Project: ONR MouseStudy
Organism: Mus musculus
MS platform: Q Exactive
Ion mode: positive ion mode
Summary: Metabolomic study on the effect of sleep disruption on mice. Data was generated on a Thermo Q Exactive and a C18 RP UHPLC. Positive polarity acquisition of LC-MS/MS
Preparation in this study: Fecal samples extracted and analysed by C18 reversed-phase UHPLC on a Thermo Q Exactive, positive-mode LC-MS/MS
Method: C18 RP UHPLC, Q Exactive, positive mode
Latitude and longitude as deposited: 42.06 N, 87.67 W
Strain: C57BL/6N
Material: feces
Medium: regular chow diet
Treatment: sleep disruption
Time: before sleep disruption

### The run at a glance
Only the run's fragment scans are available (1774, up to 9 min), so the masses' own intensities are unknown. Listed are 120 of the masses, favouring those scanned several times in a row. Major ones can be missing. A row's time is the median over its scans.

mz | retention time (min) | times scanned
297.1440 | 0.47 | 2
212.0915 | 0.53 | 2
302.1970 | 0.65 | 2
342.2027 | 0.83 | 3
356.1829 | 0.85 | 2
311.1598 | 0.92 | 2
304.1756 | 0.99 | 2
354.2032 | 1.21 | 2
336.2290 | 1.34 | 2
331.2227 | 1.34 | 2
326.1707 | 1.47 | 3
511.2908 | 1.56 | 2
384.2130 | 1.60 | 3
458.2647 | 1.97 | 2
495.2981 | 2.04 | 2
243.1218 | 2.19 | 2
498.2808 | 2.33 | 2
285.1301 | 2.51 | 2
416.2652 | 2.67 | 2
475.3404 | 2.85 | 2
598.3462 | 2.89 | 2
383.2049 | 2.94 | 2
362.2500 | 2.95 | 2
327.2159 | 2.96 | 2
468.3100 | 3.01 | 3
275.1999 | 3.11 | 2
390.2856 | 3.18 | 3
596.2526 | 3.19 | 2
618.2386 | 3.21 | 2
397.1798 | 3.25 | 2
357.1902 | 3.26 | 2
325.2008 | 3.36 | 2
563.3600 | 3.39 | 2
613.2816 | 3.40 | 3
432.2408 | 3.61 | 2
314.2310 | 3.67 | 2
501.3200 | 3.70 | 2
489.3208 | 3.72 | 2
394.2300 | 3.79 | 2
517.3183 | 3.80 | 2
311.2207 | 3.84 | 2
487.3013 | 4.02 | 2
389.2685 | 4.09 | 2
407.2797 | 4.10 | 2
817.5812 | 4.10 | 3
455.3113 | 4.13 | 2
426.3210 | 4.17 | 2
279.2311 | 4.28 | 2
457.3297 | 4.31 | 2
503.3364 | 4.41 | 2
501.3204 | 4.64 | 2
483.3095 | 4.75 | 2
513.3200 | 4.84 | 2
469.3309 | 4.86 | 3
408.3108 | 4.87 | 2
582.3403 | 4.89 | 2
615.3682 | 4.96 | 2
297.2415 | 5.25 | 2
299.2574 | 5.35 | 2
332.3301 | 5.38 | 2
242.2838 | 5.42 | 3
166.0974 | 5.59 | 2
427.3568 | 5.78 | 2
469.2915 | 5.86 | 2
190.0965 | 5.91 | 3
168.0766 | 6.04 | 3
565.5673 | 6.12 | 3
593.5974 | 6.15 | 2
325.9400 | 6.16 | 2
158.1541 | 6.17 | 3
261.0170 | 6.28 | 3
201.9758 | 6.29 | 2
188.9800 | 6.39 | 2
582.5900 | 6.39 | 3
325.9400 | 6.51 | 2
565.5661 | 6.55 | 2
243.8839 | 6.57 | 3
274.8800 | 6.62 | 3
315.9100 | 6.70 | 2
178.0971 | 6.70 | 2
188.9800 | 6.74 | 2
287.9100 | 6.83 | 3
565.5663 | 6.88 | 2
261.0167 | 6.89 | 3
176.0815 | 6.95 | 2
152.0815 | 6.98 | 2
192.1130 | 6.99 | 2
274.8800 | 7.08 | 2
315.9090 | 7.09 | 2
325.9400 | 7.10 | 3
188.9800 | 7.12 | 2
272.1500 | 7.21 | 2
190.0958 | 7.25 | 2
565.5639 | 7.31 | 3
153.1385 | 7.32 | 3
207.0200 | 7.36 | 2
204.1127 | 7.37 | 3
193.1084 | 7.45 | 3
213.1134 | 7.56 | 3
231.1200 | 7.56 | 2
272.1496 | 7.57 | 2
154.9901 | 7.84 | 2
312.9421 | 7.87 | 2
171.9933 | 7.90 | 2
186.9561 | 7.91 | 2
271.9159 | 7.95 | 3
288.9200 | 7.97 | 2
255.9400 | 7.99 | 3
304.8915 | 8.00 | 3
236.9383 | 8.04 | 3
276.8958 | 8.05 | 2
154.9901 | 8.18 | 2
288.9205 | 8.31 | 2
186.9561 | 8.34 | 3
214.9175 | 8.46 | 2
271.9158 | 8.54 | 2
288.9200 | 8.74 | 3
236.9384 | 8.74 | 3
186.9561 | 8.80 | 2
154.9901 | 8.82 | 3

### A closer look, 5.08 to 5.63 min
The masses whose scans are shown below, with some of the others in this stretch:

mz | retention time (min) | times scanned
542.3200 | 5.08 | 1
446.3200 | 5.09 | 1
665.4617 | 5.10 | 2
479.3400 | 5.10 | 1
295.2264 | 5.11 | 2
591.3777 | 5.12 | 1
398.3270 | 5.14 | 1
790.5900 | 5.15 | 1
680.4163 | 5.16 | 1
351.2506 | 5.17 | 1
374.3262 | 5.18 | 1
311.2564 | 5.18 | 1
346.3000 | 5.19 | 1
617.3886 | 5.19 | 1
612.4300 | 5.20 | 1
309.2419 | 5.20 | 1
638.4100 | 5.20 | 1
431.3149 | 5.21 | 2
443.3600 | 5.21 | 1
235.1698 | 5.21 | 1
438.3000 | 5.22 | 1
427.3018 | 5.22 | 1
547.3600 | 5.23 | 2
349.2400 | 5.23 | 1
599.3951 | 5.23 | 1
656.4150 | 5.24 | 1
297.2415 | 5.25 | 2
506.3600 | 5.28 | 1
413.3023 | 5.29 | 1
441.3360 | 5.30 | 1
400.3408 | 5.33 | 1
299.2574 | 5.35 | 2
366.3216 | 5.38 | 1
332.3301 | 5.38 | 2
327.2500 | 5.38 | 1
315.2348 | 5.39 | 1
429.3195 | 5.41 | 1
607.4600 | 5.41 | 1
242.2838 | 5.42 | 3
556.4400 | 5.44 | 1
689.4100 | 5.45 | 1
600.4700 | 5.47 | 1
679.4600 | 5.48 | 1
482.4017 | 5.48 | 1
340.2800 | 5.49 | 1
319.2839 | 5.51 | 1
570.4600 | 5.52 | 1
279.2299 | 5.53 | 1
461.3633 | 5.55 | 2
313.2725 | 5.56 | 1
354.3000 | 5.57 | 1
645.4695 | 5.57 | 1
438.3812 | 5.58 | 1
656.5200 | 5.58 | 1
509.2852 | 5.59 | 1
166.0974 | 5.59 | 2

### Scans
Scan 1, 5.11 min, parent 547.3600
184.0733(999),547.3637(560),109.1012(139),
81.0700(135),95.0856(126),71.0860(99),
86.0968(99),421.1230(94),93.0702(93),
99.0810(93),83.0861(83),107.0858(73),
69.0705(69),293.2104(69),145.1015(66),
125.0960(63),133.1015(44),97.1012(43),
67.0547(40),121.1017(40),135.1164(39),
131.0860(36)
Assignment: Ranked ion formulas (unconfirmed): C32H51O7+ 0.73. Under C32H51O7+: assigned product ions: 293.2104 C18H29O3+, 145.1015 C11H13+, 133.1015 C10H13+, 125.0960 C8H13O+, 109.1012 C8H13+, 107.0858 C8H11+, 99.0810 C6H11O+, 97.1012 C7H13+, 95.0856 C7H11+, 93.0702 C7H9+, 83.0861 C6H11+, 81.0700 C6H9+, 71.0860 C5H11+, 69.0705 C5H9+, 67.0547 C5H7+. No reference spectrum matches.

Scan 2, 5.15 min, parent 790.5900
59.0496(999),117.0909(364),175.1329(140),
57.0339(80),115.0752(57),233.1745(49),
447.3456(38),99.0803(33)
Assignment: [M+NH4]+ of C39H80O14, probably CC(O)COC(C)COC(C)COC(C)COC(C)COC(C)COC(C)COC(C)COC(C)COC(C)COC(C)COC(C)COC(C)CO. Confidence 0.77.
Fragment ions:
- m/z 57.0339 C3H5O+
- m/z 59.0496 C3H7O+
- m/z 115.0752 C6H11O2+
- m/z 117.0909 C6H13O2+
- m/z 175.1329 C9H19O3+
- m/z 233.1745 C12H25O4+
Structure candidates for C39H80O14 [M+NH4]+, most likely first:
- CC(O)COC(C)COC(C)COC(C)COC(C)COC(C)COC(C)COC(C)COC(C)COC(C)COC(C)COC(C)COC(C)CO, p=0.77
- none of these, p=0.23

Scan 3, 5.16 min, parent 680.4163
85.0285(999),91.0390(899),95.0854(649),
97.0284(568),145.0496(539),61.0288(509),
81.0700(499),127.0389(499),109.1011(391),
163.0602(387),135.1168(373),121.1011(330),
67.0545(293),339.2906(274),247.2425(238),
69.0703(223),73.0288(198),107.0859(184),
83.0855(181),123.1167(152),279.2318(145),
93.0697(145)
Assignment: Best ion formula, uncertain: C33H62NO13+.
Fragment ions:
- m/z 61.0288 C2H5O2+
- m/z 67.0545 C5H7+
- m/z 69.0703 C5H9+
- m/z 73.0288 C3H5O2+
- m/z 81.0700 C6H9+
- m/z 83.0855 C6H11+
- m/z 85.0285 C4H5O2+
- m/z 91.0390 C3H7O3+
- m/z 93.0697 C7H9+
- m/z 95.0854 C7H11+
- m/z 97.0284 C5H5O2+
- m/z 107.0859 C8H11+
- m/z 109.1011 C8H13+
- m/z 123.1167 C9H15+
- m/z 127.0389 C6H7O3+
- m/z 135.1168 C10H15+
- m/z 145.0496 C6H9O4+
- m/z 163.0602 C6H11O5+
- m/z 247.2425 C18H31+
- m/z 279.2318 C18H31O2+
- m/z 339.2906 C21H39O3+

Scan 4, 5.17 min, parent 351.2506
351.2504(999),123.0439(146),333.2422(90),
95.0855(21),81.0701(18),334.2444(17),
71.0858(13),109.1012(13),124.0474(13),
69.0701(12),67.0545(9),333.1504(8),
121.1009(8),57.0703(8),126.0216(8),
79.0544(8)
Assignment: Best ion formula, uncertain: C21H35O4+. This scan alone may not settle the call. Confidence 0.85.
Fragment ions:
- m/z 57.0703 C4H9+
- m/z 67.0545 C5H7+
- m/z 69.0701 C5H9+
- m/z 71.0858 C5H11+
- m/z 79.0544 C6H7+
- m/z 81.0701 C6H9+
- m/z 95.0855 C7H11+
- m/z 109.1012 C8H13+
- m/z 123.0439 C7H7O2+
- m/z 333.2422 C21H33O3+ (H2O lost)
- m/z 351.2504 C21H35O4+ precursor

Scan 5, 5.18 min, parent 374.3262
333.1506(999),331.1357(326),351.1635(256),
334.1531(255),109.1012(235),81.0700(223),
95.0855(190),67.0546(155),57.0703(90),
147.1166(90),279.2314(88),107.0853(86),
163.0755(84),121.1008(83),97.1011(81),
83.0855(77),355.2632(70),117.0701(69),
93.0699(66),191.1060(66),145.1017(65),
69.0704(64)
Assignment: Low-mass fragments fit 147.1166 C11H15+, 145.1017 C11H13+, 117.0701 C9H9+, 109.1012 C8H13+, 107.0853 C8H11+, 97.1011 C7H13+, 95.0855 C7H11+, 93.0699 C7H9+, 83.0855 C6H11+, 81.0700 C6H9+, 69.0704 C5H9+, 67.0546 C5H7+, 57.0703 C4H9+. Formula: undetermined. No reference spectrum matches.

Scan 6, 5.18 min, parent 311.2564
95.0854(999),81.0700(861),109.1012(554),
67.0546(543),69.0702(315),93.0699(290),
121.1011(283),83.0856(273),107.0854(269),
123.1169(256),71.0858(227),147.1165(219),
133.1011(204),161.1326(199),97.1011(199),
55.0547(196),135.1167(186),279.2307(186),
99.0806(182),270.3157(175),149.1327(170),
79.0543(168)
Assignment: Best ion formula, uncertain: C19H35O3+. This scan alone may not settle the call. Confidence 0.82.
Fragment ions:
- m/z 55.0547 C4H7+
- m/z 67.0546 C5H7+
- m/z 69.0702 C5H9+
- m/z 71.0858 C5H11+
- m/z 79.0543 C6H7+
- m/z 81.0700 C6H9+
- m/z 83.0856 C6H11+
- m/z 93.0699 C7H9+
- m/z 95.0854 C7H11+
- m/z 97.1011 C7H13+
- m/z 99.0806 C6H11O+
- m/z 107.0854 C8H11+
- m/z 109.1012 C8H13+
- m/z 123.1169 C9H15+
- m/z 133.1011 C10H13+
- m/z 135.1167 C10H15+
- m/z 147.1165 C11H15+
- m/z 149.1327 C11H17+
- m/z 161.1326 C12H17+
- m/z 279.2307 C18H31O2+ (CH4O lost)

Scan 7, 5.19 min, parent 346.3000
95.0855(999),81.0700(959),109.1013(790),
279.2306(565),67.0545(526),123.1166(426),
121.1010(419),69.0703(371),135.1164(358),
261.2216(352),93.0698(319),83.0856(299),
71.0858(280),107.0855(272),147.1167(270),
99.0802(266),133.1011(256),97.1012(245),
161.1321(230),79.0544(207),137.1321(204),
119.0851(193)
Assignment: Low-mass fragments fit 137.1321 C10H17+, 133.1011 C10H13+, 123.1166 C9H15+, 119.0851 C9H11+, 109.1013 C8H13+, 107.0855 C8H11+, 97.1012 C7H13+, 95.0855 C7H11+, 93.0698 C7H9+, 83.0856 C6H11+, 81.0700 C6H9+, 79.0544 C6H7+, 71.0858 C5H11+, 69.0703 C5H9+, 67.0545 C5H7+. Formula: undetermined. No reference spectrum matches.

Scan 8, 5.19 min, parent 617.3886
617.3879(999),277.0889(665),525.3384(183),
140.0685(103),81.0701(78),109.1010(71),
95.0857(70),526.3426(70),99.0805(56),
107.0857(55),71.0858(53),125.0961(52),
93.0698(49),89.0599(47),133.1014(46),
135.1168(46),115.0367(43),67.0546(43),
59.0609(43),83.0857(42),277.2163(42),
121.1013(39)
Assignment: Ion C30H58NaO11+, likely [M+Na]+ of C30H58O11; structure open. This ion alone may not settle the call. Confidence 0.77.
Fragment ions:
- m/z 67.0546 C5H7+
- m/z 71.0858 C5H11+
- m/z 81.0701 C6H9+
- m/z 83.0857 C6H11+
- m/z 89.0599 C4H9O2+
- m/z 93.0698 C7H9+
- m/z 95.0857 C7H11+
- m/z 99.0805 C6H11O+
- m/z 107.0857 C8H11+
- m/z 109.1010 C8H13+
- m/z 115.0367 C3H8NaO3+
- m/z 125.0961 C8H13O+
- m/z 133.1014 C10H13+
- m/z 135.1168 C10H15+
- m/z 277.0889 C9H18NaO8+
- m/z 277.2163 C18H29O2+
- m/z 617.3879 C30H58NaO11+ precursor

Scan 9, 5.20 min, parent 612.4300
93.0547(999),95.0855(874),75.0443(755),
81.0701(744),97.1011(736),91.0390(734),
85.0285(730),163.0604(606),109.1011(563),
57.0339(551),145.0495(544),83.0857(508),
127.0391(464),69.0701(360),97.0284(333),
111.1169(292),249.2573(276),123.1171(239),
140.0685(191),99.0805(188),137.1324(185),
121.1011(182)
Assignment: Comes out with scan 8, and the two masses fit one molecule, C30H58O11, as [M+Na]+ there and [M+NH4]+ here. So this ion is probably C30H62NO11+.
Fragment ions:
- m/z 57.0339 C3H5O+
- m/z 69.0701 C5H9+
- m/z 75.0443 C3H7O2+
- m/z 81.0701 C6H9+
- m/z 83.0857 C6H11+
- m/z 85.0285 C4H5O2+
- m/z 91.0390 C3H7O3+
- m/z 93.0547 C3H9O3+
- m/z 95.0855 C7H11+
- m/z 97.0284 C5H5O2+
- m/z 97.1011 C7H13+
- m/z 99.0805 C6H11O+
- m/z 109.1011 C8H13+
- m/z 111.1169 C8H15+
- m/z 123.1171 C9H15+
- m/z 127.0391 C6H7O3+
- m/z 137.1324 C10H17+
- m/z 145.0495 C6H9O4+
- m/z 163.0604 C6H11O5+
- m/z 249.2573 C18H33+

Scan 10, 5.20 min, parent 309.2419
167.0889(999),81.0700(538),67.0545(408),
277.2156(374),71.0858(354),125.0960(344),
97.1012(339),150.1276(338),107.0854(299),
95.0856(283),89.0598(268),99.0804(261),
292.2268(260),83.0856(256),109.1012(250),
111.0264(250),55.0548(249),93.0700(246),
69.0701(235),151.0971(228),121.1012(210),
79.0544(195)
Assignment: Composition C19H33O3+; not identified further. Confidence 1.00.
Fragment ions:
- m/z 55.0548 C4H7+
- m/z 67.0545 C5H7+
- m/z 69.0701 C5H9+
- m/z 71.0858 C5H11+
- m/z 79.0544 C6H7+
- m/z 81.0700 C6H9+
- m/z 83.0856 C6H11+
- m/z 93.0700 C7H9+
- m/z 95.0856 C7H11+
- m/z 97.1012 C7H13+
- m/z 99.0804 C6H11O+
- m/z 107.0854 C8H11+
- m/z 109.1012 C8H13+
- m/z 125.0960 C8H13O+
- m/z 277.2156 C18H29O2+ (CH4O lost)

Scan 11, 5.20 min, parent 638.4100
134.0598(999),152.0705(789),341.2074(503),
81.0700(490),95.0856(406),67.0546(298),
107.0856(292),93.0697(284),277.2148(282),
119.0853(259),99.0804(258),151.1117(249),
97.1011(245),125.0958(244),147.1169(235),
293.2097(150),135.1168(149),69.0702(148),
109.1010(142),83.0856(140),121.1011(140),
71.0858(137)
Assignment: Tentatively CNc1ccccc1C(=O)OC1CC2(C)C(O)CC3(C)C(C(=O)CC4C5(C)CCC(O)C(C)(CO)C5CCC43C)C2CC1(C)C=O or a related isomer (C38H55NO7, [M+H]+). This scan alone may not settle the call. Confidence 0.50.
Fragment ions:
- m/z 67.0546 C5H7+
- m/z 69.0702 C5H9+
- m/z 71.0858 C5H11+
- m/z 81.0700 C6H9+
- m/z 83.0856 C6H11+
- m/z 93.0697 C7H9+
- m/z 95.0856 C7H11+
- m/z 97.1011 C7H13+
- m/z 99.0804 C6H11O+
- m/z 107.0856 C8H11+
- m/z 109.1010 C8H13+
- m/z 119.0853 C9H11+
- m/z 125.0958 C8H13O+
- m/z 134.0598 C8H8NO+
- m/z 135.1168 C10H15+
- m/z 147.1169 C11H15+
- m/z 151.1117 C10H15O+
- m/z 152.0705 C8H10NO2+
- m/z 277.2148 C18H29O2+
- m/z 293.2097 C18H29O3+
Structure candidates for C38H55NO7 [M+H]+, most likely first:
- CNc1ccccc1C(=O)OC1CC2(C)C(O)CC3(C)C(C(=O)CC4C5(C)CCC(O)C(C)(CO)C5CCC43C)C2CC1(C)C=O, p=0.36
- CNc1ccccc1C(=O)OC1CC2(C)C(O)CC3(C)C4(C)CCC5C(C)(CO)C(O)CCC5(C)C4CC4OC43C2CC1(C)C=O, p=0.15
- none of these, p=0.49

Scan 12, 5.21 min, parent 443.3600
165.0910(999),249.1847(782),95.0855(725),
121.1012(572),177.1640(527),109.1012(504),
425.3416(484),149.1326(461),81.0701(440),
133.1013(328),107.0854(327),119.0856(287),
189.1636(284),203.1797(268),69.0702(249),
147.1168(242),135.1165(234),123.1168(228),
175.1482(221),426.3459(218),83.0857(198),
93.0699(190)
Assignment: Low-mass fragments fit 149.1326 C11H17+, 147.1168 C11H15+, 135.1165 C10H15+, 133.1013 C10H13+, 123.1168 C9H15+, 119.0856 C9H11+, 109.1012 C8H13+, 107.0854 C8H11+, 95.0855 C7H11+, 93.0699 C7H9+, 83.0857 C6H11+, 81.0701 C6H9+, 69.0702 C5H9+. Ranked ion formulas (unconfirmed): C28H47N2O2+ 0.08. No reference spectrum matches.

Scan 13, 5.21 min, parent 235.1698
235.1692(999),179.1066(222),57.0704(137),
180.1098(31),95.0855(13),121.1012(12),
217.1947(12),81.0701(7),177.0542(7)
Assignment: [M+H]+ of C15H22O2, probably 3,5-Ditert-butyl-4-hydroxybenzaldehyde, CC(C)(C)c1cc(C=O)cc(C(C)(C)C)c1O. Confidence 0.86.
Fragment ions:
- m/z 57.0704 C4H9+
- m/z 95.0855 C7H11+
- m/z 179.1066 C11H15O2+ (C4H8 lost)
- m/z 235.1692 C15H23O2+ precursor
Structure candidates for C15H22O2 [M+H]+, most likely first:
- 3,5-Ditert-butyl-4-hydroxybenzaldehyde, CC(C)(C)c1cc(C=O)cc(C(C)(C)C)c1O, p=0.86
- 3,5-Di-tert-butylsalicylaldehyde, CC(C)(C)c1cc(C=O)c(O)c(C(C)(C)C)c1, p=0.06
- none of these, p=0.08

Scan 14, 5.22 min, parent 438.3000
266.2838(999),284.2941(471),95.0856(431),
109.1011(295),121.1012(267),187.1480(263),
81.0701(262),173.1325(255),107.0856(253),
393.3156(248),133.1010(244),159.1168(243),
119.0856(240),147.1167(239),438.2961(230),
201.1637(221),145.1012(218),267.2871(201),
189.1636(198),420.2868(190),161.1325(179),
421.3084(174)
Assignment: Likely the lipid LPE O-16:1 (C21H44NO6P, [M+H]+). This scan alone may not settle the call. Confidence 0.76.
Fragment ions:
- m/z 81.0701 C6H9+
- m/z 95.0856 C7H11+
- m/z 107.0856 C8H11+
- m/z 109.1011 C8H13+
- m/z 119.0856 C9H11+
- m/z 133.1010 C10H13+
- m/z 145.1012 C11H13+
- m/z 147.1167 C11H15+
- m/z 159.1168 C12H15+
- m/z 161.1325 C12H17+
- m/z 173.1325 C13H17+
- m/z 187.1480 C14H19+
- m/z 189.1636 C14H21+
- m/z 201.1637 C15H21+
- m/z 266.2838 C18H36N+
- m/z 284.2941 C18H38NO+
- m/z 420.2868 C21H43NO5P+ (H2O lost)
- m/z 438.2961 C21H45NO6P+ precursor

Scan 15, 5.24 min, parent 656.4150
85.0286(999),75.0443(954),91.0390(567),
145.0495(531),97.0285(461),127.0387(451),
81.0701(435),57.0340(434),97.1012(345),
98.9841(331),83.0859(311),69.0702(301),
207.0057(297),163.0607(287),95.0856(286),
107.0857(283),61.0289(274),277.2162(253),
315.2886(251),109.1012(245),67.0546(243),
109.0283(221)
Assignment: Low-mass fragments fit 109.1012 C8H13+, 107.0857 C8H11+, 97.1012 C7H13+, 95.0856 C7H11+, 91.0390 C3H7O3+, 85.0286 C4H5O2+, 83.0859 C6H11+, 81.0701 C6H9+, 75.0443 C3H7O2+, 69.0702 C5H9+, 67.0546 C5H7+, 61.0289 C2H5O2+, 57.0340 C3H5O+. Ranked ion formulas (unconfirmed): C38H58NO8+ 0.19. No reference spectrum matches.

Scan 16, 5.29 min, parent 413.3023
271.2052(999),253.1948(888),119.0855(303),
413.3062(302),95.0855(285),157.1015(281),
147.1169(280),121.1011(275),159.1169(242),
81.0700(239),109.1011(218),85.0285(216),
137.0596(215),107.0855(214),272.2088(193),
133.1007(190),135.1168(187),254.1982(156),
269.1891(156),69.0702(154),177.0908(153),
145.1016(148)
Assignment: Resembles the [M+H]+ spectrum of diosgenin (CC1CCC2(OC1)OC1CC3C4CC=C5CC(O)CCC5(C)C4CCC3(C)C1C2C, m/z 415.3207); the precursor differs by -H2. Formula C27H40O3, [M+H]+. The formula is firmer than the structure.
Fragment ions:
- m/z 81.0700 C6H9+
- m/z 95.0855 C7H11+
- m/z 107.0855 C8H11+
- m/z 109.1011 C8H13+
- m/z 119.0855 C9H11+
- m/z 133.1007 C10H13+
- m/z 135.1168 C10H15+
- m/z 145.1016 C11H13+
- m/z 147.1169 C11H15+
- m/z 157.1015 C12H13+
- m/z 159.1169 C12H15+
- m/z 253.1948 C19H25+
- m/z 269.1891 C19H25O+
- m/z 271.2052 C19H27O+
- m/z 413.3062 C27H41O3+ precursor

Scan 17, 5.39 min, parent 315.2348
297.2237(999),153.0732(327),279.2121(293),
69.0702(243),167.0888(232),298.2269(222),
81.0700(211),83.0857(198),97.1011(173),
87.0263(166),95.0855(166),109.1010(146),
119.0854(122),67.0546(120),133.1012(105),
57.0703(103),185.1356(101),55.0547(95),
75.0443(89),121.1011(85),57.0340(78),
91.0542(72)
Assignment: Mass differences fit H2O to 297.2237. Ranked ion formulas (unconfirmed): C18H35O2S+ 0.86. Top candidate: [M+H]+ of C18H34O2S. Under C18H35O2S+: fragments: 297.2237 C18H33OS+, 279.2121 C18H31S+, 185.1356 C11H21S+, 167.0888 C10H15S+, 153.0732 C9H13S+, 133.1012 C10H13+, 119.0854 C9H11+, 109.1010 C8H13+, 97.1011 C7H13+, 95.0855 C7H11+, 91.0542 C7H7+, 87.0263 C4H7S+, 83.0857 C6H11+, 81.0700 C6H9+, 75.0443 C3H7O2+, 69.0702 C5H9+, 67.0546 C5H7+, 57.0703 C4H9+, 57.0340 C3H5O+, 55.0547 C4H7+. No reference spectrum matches.

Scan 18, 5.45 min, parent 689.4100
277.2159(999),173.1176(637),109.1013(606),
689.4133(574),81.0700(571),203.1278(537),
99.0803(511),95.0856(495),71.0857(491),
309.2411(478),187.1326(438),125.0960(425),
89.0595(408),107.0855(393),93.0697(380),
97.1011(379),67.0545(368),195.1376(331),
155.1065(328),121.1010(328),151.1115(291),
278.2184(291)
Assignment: Low-mass fragments fit 109.1013 C8H13+, 107.0855 C8H11+, 97.1011 C7H13+, 95.0856 C7H11+, 93.0697 C7H9+, 89.0595 C4H9O2+, 81.0700 C6H9+, 71.0857 C5H11+, 67.0545 C5H7+. Possible markers: 89.0595 (polyethylene glycol unit). Ranked ion formulas (unconfirmed): C35H61O13+ 0.18. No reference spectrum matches.

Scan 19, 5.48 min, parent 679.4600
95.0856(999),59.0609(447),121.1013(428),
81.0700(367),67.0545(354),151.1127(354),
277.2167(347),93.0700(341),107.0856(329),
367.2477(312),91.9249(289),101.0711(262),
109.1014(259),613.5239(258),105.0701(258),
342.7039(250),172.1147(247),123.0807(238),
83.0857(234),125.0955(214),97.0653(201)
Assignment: Best ion formula, uncertain: C33H68NaO12+. This ion alone may not settle the call. Confidence 0.63.
Fragment ions:
- m/z 67.0545 C5H7+
- m/z 81.0700 C6H9+
- m/z 83.0857 C6H11+
- m/z 93.0700 C7H9+
- m/z 95.0856 C7H11+
- m/z 97.0653 C6H9O+
- m/z 105.0701 C8H9+
- m/z 107.0856 C8H11+
- m/z 109.1014 C8H13+
- m/z 123.0807 C8H11O+
- m/z 125.0955 C8H13O+
- m/z 151.1127 C10H15O+
- m/z 277.2167 C18H29O2+

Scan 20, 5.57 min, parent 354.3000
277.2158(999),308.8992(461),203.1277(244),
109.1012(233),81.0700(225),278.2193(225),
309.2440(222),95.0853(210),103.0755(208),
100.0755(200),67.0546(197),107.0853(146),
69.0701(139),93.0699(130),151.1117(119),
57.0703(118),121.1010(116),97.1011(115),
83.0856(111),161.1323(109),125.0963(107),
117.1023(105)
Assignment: Composition C21H40NO3+; not identified further. Confidence 0.92.
Fragment ions:
- m/z 57.0703 C4H9+
- m/z 67.0546 C5H7+
- m/z 69.0701 C5H9+
- m/z 81.0700 C6H9+
- m/z 83.0856 C6H11+
- m/z 93.0699 C7H9+
- m/z 95.0853 C7H11+
- m/z 97.1011 C7H13+
- m/z 100.0755 C5H10NO+
- m/z 103.0755 C5H11O2+
- m/z 107.0853 C8H11+
- m/z 109.1012 C8H13+
- m/z 125.0963 C8H13O+
- m/z 151.1117 C10H15O+
- m/z 161.1323 C12H17+
- m/z 277.2158 C18H29O2+
- m/z 309.2440 C19H33O3+ (C2H7N lost)

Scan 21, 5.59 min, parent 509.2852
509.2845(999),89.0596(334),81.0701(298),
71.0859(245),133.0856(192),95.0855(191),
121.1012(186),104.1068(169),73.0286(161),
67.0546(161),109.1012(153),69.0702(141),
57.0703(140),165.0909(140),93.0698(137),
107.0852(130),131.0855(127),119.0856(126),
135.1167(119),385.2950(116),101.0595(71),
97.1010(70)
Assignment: Composition C29H42NaO6+; not identified further. This ion alone may not settle the call. Confidence 0.98.
Fragment ions:
- m/z 57.0703 C4H9+
- m/z 67.0546 C5H7+
- m/z 69.0702 C5H9+
- m/z 71.0859 C5H11+
- m/z 73.0286 C3H5O2+
- m/z 81.0701 C6H9+
- m/z 93.0698 C7H9+
- m/z 95.0855 C7H11+
- m/z 97.1010 C7H13+
- m/z 101.0595 C5H9O2+
- m/z 107.0852 C8H11+
- m/z 109.1012 C8H13+
- m/z 119.0856 C9H11+
- m/z 131.0855 C10H11+
- m/z 135.1167 C10H15+
- m/z 165.0909 C10H13O2+
- m/z 509.2845 C29H42NaO6+ precursor

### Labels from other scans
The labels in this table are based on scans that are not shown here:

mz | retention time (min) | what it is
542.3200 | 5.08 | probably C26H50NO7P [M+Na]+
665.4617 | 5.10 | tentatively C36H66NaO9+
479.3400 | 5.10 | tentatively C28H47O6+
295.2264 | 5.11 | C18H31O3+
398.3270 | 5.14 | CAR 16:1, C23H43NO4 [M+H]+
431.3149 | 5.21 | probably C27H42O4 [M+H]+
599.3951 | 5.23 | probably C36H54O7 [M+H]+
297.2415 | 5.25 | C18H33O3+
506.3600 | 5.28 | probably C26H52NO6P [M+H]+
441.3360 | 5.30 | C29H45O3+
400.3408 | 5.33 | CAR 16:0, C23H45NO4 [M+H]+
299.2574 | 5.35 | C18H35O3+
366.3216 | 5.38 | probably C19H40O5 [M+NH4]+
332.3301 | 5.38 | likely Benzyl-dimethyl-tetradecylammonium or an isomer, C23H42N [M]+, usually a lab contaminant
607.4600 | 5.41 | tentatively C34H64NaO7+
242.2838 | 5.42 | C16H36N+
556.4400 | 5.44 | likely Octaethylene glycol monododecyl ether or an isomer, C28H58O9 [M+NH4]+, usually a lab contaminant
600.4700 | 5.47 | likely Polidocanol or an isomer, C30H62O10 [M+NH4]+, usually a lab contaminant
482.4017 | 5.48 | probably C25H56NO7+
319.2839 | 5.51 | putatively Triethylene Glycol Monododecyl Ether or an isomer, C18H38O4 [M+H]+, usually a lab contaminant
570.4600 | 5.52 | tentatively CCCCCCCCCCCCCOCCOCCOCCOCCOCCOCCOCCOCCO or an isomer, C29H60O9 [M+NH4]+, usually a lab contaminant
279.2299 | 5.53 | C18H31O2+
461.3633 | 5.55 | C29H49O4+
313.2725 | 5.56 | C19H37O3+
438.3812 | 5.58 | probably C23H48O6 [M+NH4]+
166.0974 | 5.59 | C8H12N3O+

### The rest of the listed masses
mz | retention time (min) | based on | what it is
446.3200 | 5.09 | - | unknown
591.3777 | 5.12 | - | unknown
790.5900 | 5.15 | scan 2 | likely CC(O)COC(C)COC(C)COC(C)COC(C)COC(C)COC(C)COC(C)COC(C)COC(C)COC(C)COC(C)COC(C)CO, C39H80O14 [M+NH4]+, usually a lab contaminant
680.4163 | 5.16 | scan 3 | tentatively C33H62NO13+
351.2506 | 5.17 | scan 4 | tentatively C21H35O4+
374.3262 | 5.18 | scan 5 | unknown
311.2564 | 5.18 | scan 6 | tentatively C19H35O3+
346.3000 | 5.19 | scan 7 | unknown
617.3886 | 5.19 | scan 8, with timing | probably [M+Na]+ of the molecule that gives 612.4300 (C30H58O11)
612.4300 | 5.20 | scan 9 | probably C30H58O11 [M+NH4]+
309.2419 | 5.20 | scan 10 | C19H33O3+
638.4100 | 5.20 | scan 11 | tentatively CNc1ccccc1C(=O)OC1CC2(C)C(O)CC3(C)C(C(=O)CC4C5(C)CCC(O)C(C)(CO)C5CCC43C)C2CC1(C)C=O or an isomer, C38H55NO7 [M+H]+
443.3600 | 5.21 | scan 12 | unknown
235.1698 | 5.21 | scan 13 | likely 3,5-Ditert-butyl-4-hydroxybenzaldehyde, C15H22O2 [M+H]+, usually a lab contaminant
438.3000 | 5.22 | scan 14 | likely LPE O-16:1, C21H44NO6P [M+H]+
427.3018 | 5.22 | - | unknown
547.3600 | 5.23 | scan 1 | unknown
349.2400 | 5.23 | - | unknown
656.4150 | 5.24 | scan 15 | unknown
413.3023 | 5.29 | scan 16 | probably C27H40O3 [M+H]+
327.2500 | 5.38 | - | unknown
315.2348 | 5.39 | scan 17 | unknown
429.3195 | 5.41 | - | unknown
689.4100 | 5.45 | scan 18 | unknown
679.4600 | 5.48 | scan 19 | tentatively C33H68NaO12+
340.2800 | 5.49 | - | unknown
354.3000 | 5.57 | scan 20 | C21H40NO3+
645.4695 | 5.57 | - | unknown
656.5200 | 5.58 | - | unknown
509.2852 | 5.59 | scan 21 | probably C29H42NaO6+

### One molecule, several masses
- At 5.20 min, 2 masses probably come from one molecule, C30H58O11: 612.4300 [M+NH4]+ and 617.3886 [M+Na]+.